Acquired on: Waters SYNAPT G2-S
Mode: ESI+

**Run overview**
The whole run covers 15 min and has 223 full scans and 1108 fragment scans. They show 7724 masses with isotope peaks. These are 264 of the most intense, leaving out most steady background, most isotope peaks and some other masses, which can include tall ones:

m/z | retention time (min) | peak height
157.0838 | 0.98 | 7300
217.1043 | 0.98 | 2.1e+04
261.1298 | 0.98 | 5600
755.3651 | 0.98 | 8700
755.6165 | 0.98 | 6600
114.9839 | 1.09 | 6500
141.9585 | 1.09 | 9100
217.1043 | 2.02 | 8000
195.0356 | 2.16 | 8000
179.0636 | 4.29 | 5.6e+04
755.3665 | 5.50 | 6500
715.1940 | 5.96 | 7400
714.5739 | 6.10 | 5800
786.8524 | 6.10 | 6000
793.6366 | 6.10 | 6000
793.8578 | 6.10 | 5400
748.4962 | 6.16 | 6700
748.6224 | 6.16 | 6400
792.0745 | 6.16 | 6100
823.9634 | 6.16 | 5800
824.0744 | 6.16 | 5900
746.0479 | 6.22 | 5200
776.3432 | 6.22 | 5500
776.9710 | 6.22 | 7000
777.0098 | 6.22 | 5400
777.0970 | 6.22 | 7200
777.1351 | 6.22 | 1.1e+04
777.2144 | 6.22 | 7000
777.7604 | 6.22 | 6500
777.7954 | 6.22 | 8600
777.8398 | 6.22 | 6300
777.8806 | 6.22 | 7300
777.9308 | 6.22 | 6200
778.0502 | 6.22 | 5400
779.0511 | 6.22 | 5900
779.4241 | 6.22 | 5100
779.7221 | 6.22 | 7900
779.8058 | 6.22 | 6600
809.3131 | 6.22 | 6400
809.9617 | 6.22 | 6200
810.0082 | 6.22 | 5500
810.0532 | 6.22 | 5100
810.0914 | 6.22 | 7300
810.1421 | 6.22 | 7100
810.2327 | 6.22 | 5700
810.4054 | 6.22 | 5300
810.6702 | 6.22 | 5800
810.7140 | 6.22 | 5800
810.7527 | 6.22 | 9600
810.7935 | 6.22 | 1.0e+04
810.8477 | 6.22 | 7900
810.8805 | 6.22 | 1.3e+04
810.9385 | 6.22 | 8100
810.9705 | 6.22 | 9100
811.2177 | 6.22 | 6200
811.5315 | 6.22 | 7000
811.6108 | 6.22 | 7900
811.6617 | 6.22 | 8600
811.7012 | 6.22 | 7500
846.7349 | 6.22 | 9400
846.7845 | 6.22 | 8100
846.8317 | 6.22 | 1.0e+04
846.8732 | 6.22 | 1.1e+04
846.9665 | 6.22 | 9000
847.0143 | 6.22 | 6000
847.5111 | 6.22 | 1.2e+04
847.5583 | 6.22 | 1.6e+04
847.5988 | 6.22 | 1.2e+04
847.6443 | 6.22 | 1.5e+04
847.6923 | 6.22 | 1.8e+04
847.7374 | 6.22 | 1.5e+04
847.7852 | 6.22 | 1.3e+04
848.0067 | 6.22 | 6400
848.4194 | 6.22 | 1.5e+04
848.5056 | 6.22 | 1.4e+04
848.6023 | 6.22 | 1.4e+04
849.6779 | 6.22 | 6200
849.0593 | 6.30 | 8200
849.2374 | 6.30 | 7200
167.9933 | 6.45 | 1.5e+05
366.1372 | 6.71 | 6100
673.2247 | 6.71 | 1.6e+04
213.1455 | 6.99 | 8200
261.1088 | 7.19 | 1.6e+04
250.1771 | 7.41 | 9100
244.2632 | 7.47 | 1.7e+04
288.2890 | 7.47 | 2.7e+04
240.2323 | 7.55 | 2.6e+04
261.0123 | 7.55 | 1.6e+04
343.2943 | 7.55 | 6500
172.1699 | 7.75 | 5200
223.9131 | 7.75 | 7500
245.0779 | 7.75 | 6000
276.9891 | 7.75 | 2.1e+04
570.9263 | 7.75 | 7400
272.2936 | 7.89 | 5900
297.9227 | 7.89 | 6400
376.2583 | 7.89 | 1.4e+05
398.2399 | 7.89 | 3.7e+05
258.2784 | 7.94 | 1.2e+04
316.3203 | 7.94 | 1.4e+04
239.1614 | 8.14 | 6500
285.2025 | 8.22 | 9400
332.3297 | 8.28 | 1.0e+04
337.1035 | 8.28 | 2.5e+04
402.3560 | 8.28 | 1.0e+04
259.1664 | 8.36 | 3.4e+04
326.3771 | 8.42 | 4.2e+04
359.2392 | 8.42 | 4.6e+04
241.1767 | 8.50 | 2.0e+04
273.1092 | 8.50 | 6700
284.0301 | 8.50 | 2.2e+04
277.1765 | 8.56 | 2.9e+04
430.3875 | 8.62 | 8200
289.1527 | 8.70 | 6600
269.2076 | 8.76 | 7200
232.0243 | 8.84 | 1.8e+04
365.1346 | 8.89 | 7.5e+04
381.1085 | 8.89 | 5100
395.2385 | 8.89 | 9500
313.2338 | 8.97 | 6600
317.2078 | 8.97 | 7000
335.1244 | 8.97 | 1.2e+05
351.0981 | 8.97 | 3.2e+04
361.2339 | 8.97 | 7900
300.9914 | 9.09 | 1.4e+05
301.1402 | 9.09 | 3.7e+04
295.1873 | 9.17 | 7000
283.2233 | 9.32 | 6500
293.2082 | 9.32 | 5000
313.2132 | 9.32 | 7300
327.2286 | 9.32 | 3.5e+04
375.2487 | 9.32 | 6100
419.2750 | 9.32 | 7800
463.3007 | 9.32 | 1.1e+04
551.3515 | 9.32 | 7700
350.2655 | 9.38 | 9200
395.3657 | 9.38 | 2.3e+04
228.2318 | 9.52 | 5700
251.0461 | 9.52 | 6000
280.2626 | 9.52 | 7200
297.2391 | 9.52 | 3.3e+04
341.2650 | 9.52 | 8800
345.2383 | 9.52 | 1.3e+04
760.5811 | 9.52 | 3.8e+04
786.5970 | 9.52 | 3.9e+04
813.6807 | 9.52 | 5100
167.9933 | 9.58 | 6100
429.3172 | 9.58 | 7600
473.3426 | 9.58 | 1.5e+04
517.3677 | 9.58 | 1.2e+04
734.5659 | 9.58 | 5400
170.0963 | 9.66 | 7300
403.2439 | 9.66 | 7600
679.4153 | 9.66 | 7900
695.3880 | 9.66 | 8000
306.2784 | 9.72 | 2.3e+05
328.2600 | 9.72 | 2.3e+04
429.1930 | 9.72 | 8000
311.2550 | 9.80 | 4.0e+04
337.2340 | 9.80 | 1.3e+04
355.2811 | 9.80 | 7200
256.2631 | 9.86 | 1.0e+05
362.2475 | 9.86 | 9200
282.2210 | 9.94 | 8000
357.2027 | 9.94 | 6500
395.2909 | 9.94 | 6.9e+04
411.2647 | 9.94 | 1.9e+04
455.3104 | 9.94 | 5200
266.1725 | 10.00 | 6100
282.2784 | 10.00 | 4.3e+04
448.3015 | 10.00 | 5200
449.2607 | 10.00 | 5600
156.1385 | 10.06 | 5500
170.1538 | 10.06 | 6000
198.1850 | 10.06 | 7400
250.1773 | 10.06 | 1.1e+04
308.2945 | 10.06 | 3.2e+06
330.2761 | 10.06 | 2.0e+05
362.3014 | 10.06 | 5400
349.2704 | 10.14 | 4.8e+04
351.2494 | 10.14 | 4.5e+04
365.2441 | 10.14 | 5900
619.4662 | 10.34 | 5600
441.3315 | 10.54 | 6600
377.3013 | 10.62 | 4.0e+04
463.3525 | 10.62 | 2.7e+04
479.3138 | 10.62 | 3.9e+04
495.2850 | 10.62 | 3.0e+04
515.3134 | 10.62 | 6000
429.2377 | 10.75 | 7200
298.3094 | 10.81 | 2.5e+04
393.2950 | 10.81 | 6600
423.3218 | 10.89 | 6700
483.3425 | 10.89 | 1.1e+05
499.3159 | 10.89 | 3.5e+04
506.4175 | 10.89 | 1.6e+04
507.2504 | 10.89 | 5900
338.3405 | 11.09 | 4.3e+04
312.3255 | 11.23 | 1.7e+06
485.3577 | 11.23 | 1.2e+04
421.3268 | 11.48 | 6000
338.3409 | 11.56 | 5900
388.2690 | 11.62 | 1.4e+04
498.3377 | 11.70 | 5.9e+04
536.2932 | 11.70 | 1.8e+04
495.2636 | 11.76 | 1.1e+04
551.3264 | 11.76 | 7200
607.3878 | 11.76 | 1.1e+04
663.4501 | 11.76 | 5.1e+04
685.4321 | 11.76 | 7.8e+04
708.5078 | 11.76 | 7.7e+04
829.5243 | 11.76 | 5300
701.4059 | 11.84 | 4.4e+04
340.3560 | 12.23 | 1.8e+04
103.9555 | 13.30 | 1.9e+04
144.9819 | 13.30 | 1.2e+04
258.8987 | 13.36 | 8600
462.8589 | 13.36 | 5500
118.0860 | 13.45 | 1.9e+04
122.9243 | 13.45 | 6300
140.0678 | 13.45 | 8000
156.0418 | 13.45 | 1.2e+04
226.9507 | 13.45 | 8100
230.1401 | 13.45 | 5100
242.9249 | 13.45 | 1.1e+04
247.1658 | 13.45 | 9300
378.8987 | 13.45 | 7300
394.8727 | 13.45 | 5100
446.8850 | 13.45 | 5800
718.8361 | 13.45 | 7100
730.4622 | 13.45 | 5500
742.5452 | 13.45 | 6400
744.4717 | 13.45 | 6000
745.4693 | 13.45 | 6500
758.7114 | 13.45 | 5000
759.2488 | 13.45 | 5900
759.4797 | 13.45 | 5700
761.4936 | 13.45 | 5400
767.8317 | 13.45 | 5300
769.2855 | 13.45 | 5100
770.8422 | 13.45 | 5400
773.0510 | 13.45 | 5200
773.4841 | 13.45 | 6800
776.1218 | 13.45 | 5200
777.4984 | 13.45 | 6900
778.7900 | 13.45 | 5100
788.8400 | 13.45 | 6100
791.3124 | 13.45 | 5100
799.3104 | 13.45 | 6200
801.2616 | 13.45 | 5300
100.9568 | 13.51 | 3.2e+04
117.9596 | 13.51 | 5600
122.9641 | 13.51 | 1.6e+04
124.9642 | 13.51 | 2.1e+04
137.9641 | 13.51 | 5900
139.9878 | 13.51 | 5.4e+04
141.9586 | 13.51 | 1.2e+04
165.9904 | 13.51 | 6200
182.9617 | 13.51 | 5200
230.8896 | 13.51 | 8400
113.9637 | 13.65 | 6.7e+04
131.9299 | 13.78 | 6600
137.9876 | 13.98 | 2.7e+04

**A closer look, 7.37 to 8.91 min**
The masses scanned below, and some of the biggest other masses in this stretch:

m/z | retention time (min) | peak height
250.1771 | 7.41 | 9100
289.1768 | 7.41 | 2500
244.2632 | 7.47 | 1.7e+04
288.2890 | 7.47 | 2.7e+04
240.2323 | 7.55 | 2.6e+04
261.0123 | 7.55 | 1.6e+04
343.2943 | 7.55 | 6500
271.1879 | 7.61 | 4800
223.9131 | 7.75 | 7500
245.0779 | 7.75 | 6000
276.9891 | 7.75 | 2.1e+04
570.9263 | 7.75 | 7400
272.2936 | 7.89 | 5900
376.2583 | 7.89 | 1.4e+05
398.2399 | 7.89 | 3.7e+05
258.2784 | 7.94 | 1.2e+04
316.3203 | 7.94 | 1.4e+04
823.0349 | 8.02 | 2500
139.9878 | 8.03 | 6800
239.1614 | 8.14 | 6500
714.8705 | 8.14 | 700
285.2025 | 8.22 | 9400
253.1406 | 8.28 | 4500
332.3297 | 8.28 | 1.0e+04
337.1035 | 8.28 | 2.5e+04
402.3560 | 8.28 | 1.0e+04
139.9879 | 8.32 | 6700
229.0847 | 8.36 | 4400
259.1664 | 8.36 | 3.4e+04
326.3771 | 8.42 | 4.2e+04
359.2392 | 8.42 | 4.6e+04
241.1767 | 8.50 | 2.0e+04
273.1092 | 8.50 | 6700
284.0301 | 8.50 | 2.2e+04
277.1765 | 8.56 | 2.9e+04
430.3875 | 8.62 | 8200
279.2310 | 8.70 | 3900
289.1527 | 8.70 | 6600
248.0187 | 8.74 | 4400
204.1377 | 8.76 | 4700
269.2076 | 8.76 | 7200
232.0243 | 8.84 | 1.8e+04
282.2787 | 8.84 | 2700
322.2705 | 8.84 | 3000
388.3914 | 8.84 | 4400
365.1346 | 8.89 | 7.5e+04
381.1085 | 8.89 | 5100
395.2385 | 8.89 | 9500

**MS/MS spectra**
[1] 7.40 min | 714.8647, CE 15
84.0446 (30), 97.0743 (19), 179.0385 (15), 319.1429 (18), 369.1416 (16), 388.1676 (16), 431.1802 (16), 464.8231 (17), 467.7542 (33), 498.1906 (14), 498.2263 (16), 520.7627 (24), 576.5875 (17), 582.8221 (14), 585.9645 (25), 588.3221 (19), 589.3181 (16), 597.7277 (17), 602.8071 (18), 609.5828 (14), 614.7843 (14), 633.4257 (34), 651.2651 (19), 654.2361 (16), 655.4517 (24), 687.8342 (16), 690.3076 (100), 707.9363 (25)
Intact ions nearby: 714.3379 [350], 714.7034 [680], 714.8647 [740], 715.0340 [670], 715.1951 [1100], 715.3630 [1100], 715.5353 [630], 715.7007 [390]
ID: No annotation. The spectrum may be mixed.

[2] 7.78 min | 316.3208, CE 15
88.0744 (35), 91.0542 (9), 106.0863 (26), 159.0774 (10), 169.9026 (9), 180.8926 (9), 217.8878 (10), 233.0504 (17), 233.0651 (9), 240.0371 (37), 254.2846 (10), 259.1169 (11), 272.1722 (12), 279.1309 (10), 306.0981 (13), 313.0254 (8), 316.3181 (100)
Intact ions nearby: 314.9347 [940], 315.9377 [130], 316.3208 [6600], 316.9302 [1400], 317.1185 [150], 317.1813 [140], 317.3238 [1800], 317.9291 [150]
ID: Unassigned.

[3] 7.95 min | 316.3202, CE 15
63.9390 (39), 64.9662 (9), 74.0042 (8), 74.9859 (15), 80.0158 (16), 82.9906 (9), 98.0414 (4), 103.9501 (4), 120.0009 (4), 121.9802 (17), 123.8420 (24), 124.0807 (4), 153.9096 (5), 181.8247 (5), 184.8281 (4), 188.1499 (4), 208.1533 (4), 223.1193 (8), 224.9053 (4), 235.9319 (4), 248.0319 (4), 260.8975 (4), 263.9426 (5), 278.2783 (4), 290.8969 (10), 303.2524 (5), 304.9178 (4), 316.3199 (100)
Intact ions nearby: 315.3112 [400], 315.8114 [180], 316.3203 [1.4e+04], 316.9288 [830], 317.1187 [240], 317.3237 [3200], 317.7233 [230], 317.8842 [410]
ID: Composition C19H42NO2+; not identified further. This scan alone may not settle the call. Much of the strong signal is not assigned to this ion.

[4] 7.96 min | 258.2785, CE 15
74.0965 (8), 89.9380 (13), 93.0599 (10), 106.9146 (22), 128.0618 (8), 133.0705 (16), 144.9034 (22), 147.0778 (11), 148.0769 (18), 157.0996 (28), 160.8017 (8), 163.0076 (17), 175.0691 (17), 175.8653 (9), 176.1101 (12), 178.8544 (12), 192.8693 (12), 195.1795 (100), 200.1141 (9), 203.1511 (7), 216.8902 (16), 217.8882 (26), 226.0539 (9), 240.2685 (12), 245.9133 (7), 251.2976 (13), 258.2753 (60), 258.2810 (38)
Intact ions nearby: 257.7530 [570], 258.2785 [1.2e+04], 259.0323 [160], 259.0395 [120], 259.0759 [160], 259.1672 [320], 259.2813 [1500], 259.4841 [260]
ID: Best ion formula, uncertain: C16H36NO+. Much of the strong signal is not assigned to this ion.

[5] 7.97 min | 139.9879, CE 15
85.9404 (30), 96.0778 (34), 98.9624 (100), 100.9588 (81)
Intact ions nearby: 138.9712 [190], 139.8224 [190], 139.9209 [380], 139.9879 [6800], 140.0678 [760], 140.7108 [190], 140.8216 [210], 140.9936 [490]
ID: Likely inorganic or metal-containing ion. This scan alone may not settle the call. (p = 0.76)

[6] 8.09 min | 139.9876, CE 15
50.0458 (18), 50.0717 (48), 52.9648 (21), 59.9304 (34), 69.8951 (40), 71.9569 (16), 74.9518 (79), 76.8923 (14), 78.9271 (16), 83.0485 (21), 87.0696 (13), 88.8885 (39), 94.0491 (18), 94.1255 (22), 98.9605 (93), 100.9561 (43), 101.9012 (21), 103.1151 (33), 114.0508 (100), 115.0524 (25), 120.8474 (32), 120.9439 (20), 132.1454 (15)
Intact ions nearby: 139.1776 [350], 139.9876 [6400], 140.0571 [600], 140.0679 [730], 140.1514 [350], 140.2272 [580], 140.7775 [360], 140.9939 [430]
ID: Likely inorganic or metal-containing ion. This scan alone may not settle the call. (p = 0.78) The spectrum may be mixed.

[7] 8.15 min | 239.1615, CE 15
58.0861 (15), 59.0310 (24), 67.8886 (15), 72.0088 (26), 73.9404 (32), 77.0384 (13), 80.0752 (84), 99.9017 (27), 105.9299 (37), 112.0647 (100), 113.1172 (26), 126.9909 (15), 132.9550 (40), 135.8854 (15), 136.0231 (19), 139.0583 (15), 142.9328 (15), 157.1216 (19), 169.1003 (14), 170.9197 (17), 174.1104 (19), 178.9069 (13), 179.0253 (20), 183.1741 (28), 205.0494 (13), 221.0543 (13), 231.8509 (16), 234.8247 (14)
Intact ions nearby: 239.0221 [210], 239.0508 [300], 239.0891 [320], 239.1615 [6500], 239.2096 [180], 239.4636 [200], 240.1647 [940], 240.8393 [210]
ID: Not annotated.

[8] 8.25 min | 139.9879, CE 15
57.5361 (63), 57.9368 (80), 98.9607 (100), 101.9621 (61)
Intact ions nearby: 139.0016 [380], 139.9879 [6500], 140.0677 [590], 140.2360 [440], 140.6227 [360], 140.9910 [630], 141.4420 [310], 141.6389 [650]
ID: Likely inorganic or metal-containing ion. This scan alone may not settle the call. (p = 0.75)

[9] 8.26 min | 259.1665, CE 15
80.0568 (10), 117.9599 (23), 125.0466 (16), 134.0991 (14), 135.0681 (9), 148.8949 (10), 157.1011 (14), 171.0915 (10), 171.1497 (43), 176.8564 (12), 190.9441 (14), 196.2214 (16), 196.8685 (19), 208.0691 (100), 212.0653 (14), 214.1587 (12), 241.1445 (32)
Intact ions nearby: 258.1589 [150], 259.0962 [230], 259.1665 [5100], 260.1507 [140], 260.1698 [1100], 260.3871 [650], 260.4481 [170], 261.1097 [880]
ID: Unassigned.

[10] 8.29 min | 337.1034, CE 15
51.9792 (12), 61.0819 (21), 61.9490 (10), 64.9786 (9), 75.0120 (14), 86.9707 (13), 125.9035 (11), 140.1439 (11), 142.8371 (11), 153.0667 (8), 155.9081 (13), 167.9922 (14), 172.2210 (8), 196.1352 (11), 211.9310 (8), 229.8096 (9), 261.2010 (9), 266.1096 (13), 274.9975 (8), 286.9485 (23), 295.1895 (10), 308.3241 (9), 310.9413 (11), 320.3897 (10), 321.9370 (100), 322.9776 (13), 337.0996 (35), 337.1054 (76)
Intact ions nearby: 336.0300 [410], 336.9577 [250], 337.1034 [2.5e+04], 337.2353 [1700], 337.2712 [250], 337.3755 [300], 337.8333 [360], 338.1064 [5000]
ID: Unknown.

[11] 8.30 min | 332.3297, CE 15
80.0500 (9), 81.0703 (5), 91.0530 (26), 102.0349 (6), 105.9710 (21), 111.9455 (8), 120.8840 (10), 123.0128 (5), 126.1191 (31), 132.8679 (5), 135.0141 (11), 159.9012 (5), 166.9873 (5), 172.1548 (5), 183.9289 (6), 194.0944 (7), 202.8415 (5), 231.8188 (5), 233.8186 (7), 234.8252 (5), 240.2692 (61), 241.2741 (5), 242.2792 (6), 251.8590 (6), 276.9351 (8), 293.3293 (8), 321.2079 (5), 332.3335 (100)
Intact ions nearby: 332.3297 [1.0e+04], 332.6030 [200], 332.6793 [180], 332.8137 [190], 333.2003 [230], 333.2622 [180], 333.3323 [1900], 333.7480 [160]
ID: [M]+ of C23H42N; a weak lead is Benzyl-dimethyl-tetradecylammonium, CCCCCCCCCCCCCC[N+](C)(C)Cc1ccccc1 or something close to it.

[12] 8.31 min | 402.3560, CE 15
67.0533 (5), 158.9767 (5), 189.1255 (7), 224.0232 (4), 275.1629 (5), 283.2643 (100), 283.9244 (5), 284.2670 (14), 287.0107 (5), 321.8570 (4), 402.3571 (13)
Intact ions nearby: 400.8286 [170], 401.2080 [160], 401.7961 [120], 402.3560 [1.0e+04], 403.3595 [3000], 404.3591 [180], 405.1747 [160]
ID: Best ion formula, uncertain: C23H48NO4+. (p = 0.58).
Chance of each structure for C23H44O4 [M+NH4]+: 12-(oxan-2-yloxy)octadecanoic acid, CCCCCCC(CCCCCCCCCCC(=O)O)OC1CCCCO1 (0.10) | none of these (0.90)
Assigned peaks: 67.0533 C5H7+ | 283.2643 C18H35O2+ | 402.3571 C23H48NO4+ precursor

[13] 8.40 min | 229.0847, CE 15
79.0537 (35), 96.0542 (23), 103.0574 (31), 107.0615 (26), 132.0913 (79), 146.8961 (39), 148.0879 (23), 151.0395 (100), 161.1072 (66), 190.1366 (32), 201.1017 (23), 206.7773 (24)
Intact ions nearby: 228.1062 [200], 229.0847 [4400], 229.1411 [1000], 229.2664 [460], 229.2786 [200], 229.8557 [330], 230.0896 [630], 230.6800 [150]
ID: Best ion formula, uncertain: C14H13O3+. Much of the strong signal is not assigned to this ion. The spectrum may be mixed.

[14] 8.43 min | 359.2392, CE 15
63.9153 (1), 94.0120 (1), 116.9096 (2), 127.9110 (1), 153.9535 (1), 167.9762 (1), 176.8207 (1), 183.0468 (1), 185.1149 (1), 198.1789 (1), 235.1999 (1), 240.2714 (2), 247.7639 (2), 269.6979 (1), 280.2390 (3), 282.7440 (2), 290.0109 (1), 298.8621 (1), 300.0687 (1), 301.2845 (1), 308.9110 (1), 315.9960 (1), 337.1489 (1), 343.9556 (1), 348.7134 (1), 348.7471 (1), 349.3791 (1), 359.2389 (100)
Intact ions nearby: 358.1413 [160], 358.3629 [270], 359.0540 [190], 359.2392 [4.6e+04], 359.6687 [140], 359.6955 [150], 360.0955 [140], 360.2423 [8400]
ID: Composition C17H36NaO6+; not identified further. Another ion of the same compound would help confirm this.

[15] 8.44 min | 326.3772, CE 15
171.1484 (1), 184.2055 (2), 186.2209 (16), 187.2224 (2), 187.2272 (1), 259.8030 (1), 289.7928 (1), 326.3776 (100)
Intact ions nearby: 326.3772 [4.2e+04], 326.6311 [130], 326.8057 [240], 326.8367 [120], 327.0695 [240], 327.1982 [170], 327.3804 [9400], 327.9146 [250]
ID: [M]+ of C22H48N; a weak lead is Didecyl-dimethylammonium, CCCCCCCCCC[N+](C)(C)CCCCCCCCCC or something close to it. This scan alone may not settle the call. (p = 0.54).
Assigned peaks: 184.2055 C12H26N+ | 186.2209 C12H28N+ | 326.3776 C22H48N+ precursor

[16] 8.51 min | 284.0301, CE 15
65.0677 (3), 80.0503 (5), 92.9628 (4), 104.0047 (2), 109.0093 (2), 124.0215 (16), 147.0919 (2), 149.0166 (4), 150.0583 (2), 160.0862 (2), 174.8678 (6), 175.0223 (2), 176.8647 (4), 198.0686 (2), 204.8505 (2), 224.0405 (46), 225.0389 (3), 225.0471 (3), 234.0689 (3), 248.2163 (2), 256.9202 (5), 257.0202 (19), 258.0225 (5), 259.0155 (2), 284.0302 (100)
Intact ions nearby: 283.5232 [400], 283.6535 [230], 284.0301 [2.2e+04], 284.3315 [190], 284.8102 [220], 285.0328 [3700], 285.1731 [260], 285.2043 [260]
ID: Best ion formula, uncertain: C14H10N3S2+. (p = 0.84).
Assigned peaks: 124.0215 C6H6NS+ | 149.0166 C7H5N2S+ | 224.0405 C13H8N2S+• | 225.0471 C13H9N2S+ (loss of CHNS) | 257.0202 C13H9N2S2+ (loss of HCN) | 284.0302 C14H10N3S2+ precursor

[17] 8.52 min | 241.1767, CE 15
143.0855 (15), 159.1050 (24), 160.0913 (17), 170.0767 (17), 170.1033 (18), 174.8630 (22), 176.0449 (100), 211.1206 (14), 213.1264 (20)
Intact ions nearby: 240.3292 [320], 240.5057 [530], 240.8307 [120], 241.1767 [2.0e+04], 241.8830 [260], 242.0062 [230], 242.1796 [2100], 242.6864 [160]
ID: No annotation.

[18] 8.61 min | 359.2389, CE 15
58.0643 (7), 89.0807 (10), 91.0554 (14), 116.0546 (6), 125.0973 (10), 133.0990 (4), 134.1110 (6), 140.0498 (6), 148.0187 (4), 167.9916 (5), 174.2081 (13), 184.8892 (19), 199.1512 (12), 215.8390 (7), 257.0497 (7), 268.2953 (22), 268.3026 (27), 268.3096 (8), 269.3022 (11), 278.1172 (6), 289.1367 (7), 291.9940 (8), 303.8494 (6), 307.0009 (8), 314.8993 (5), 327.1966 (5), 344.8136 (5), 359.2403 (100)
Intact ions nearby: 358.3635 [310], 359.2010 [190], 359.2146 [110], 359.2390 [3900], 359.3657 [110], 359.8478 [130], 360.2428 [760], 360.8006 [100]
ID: Best ion formula, uncertain: C17H36NaO6+. Another ion of the same compound would help confirm this.

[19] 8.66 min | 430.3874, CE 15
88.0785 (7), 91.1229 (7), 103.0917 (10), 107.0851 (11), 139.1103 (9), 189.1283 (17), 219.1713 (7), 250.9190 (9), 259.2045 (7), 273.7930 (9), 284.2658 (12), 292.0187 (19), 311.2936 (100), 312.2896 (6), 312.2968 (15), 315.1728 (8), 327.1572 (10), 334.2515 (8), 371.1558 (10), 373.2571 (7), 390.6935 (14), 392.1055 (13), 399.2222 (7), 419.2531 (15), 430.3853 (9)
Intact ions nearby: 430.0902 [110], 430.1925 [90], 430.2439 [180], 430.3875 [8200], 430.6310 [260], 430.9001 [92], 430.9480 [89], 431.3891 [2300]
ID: Tentative formulas, best first: C25H52NO4+, score 0.12.

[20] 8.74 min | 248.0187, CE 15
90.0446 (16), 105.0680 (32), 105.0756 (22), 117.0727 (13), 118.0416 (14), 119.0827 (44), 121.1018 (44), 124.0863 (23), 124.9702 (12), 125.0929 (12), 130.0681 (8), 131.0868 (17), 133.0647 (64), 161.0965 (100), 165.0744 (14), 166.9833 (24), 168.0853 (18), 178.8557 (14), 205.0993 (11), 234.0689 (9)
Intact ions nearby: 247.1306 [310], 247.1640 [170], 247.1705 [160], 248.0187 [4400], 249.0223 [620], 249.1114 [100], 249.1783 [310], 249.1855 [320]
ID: Not annotated.

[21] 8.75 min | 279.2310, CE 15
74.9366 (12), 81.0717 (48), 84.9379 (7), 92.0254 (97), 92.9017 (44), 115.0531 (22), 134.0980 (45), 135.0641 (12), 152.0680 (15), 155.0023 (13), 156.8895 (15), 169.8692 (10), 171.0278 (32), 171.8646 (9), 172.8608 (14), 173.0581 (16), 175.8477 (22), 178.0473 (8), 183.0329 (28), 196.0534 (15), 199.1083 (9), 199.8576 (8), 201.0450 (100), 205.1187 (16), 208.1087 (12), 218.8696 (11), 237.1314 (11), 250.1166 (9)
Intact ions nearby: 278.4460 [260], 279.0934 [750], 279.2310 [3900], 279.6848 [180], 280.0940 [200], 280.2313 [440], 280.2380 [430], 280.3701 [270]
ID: Best ion formula, uncertain: C18H31O2+. Much of the strong signal is not assigned to this ion.

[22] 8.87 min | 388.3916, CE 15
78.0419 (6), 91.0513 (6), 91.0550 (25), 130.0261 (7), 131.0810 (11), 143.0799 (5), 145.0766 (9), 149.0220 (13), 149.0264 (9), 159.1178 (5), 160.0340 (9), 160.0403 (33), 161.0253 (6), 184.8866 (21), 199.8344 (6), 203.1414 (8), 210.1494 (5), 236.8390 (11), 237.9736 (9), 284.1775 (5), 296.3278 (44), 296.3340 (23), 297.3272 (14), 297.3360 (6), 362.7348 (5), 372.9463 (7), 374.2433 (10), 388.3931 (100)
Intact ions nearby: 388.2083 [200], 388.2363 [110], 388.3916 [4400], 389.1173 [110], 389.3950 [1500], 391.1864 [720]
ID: Best ion formula, uncertain: C27H50N+.

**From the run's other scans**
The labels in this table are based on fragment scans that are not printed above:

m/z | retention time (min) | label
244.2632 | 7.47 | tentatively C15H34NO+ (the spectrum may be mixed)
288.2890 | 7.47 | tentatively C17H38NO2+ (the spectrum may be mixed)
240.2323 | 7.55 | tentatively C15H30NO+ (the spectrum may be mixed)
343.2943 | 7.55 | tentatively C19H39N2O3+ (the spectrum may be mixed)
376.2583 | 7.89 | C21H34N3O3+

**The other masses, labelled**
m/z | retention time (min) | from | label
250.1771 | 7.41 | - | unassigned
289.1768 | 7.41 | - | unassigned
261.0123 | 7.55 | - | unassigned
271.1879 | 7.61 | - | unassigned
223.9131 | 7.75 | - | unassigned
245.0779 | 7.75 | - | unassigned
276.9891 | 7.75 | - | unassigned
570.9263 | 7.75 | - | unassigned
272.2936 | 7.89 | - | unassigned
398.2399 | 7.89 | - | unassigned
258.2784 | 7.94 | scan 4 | tentatively C16H36NO+ (the spectrum may be mixed)
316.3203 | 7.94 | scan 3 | probably C19H42NO2+ (the spectrum may be mixed)
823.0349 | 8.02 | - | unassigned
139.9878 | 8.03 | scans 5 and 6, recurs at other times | probably an inorganic or metal-containing ion (perhaps background, or a peak's tail)
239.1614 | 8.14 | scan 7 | unassigned
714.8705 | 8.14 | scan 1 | unassigned
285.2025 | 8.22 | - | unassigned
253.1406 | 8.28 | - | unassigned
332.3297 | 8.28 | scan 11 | tentatively Benzyl-dimethyl-tetradecylammonium or an isomer, C23H42N [M]+, usually a lab contaminant
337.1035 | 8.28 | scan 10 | unassigned
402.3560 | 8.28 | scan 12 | tentatively C23H48NO4+
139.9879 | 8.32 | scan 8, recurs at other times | probably an inorganic or metal-containing ion (perhaps background, or a peak's tail)
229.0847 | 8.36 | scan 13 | tentatively C14H13O3+ (the spectrum may be mixed)
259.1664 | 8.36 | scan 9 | unassigned
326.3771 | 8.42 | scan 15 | tentatively Didecyl-dimethylammonium or an isomer, C22H48N [M]+, usually a lab contaminant
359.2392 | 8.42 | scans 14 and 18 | probably C17H36NaO6+
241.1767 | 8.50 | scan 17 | unassigned
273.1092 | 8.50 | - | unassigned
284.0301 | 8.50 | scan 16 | tentatively C14H10N3S2+
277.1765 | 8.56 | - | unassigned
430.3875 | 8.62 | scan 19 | unassigned
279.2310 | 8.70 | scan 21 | tentatively C18H31O2+ (the spectrum may be mixed)
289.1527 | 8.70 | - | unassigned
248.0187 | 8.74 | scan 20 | unassigned
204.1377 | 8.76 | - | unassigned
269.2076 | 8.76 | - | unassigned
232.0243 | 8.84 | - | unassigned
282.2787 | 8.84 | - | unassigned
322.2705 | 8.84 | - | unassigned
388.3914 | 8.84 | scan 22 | tentatively C27H50N+
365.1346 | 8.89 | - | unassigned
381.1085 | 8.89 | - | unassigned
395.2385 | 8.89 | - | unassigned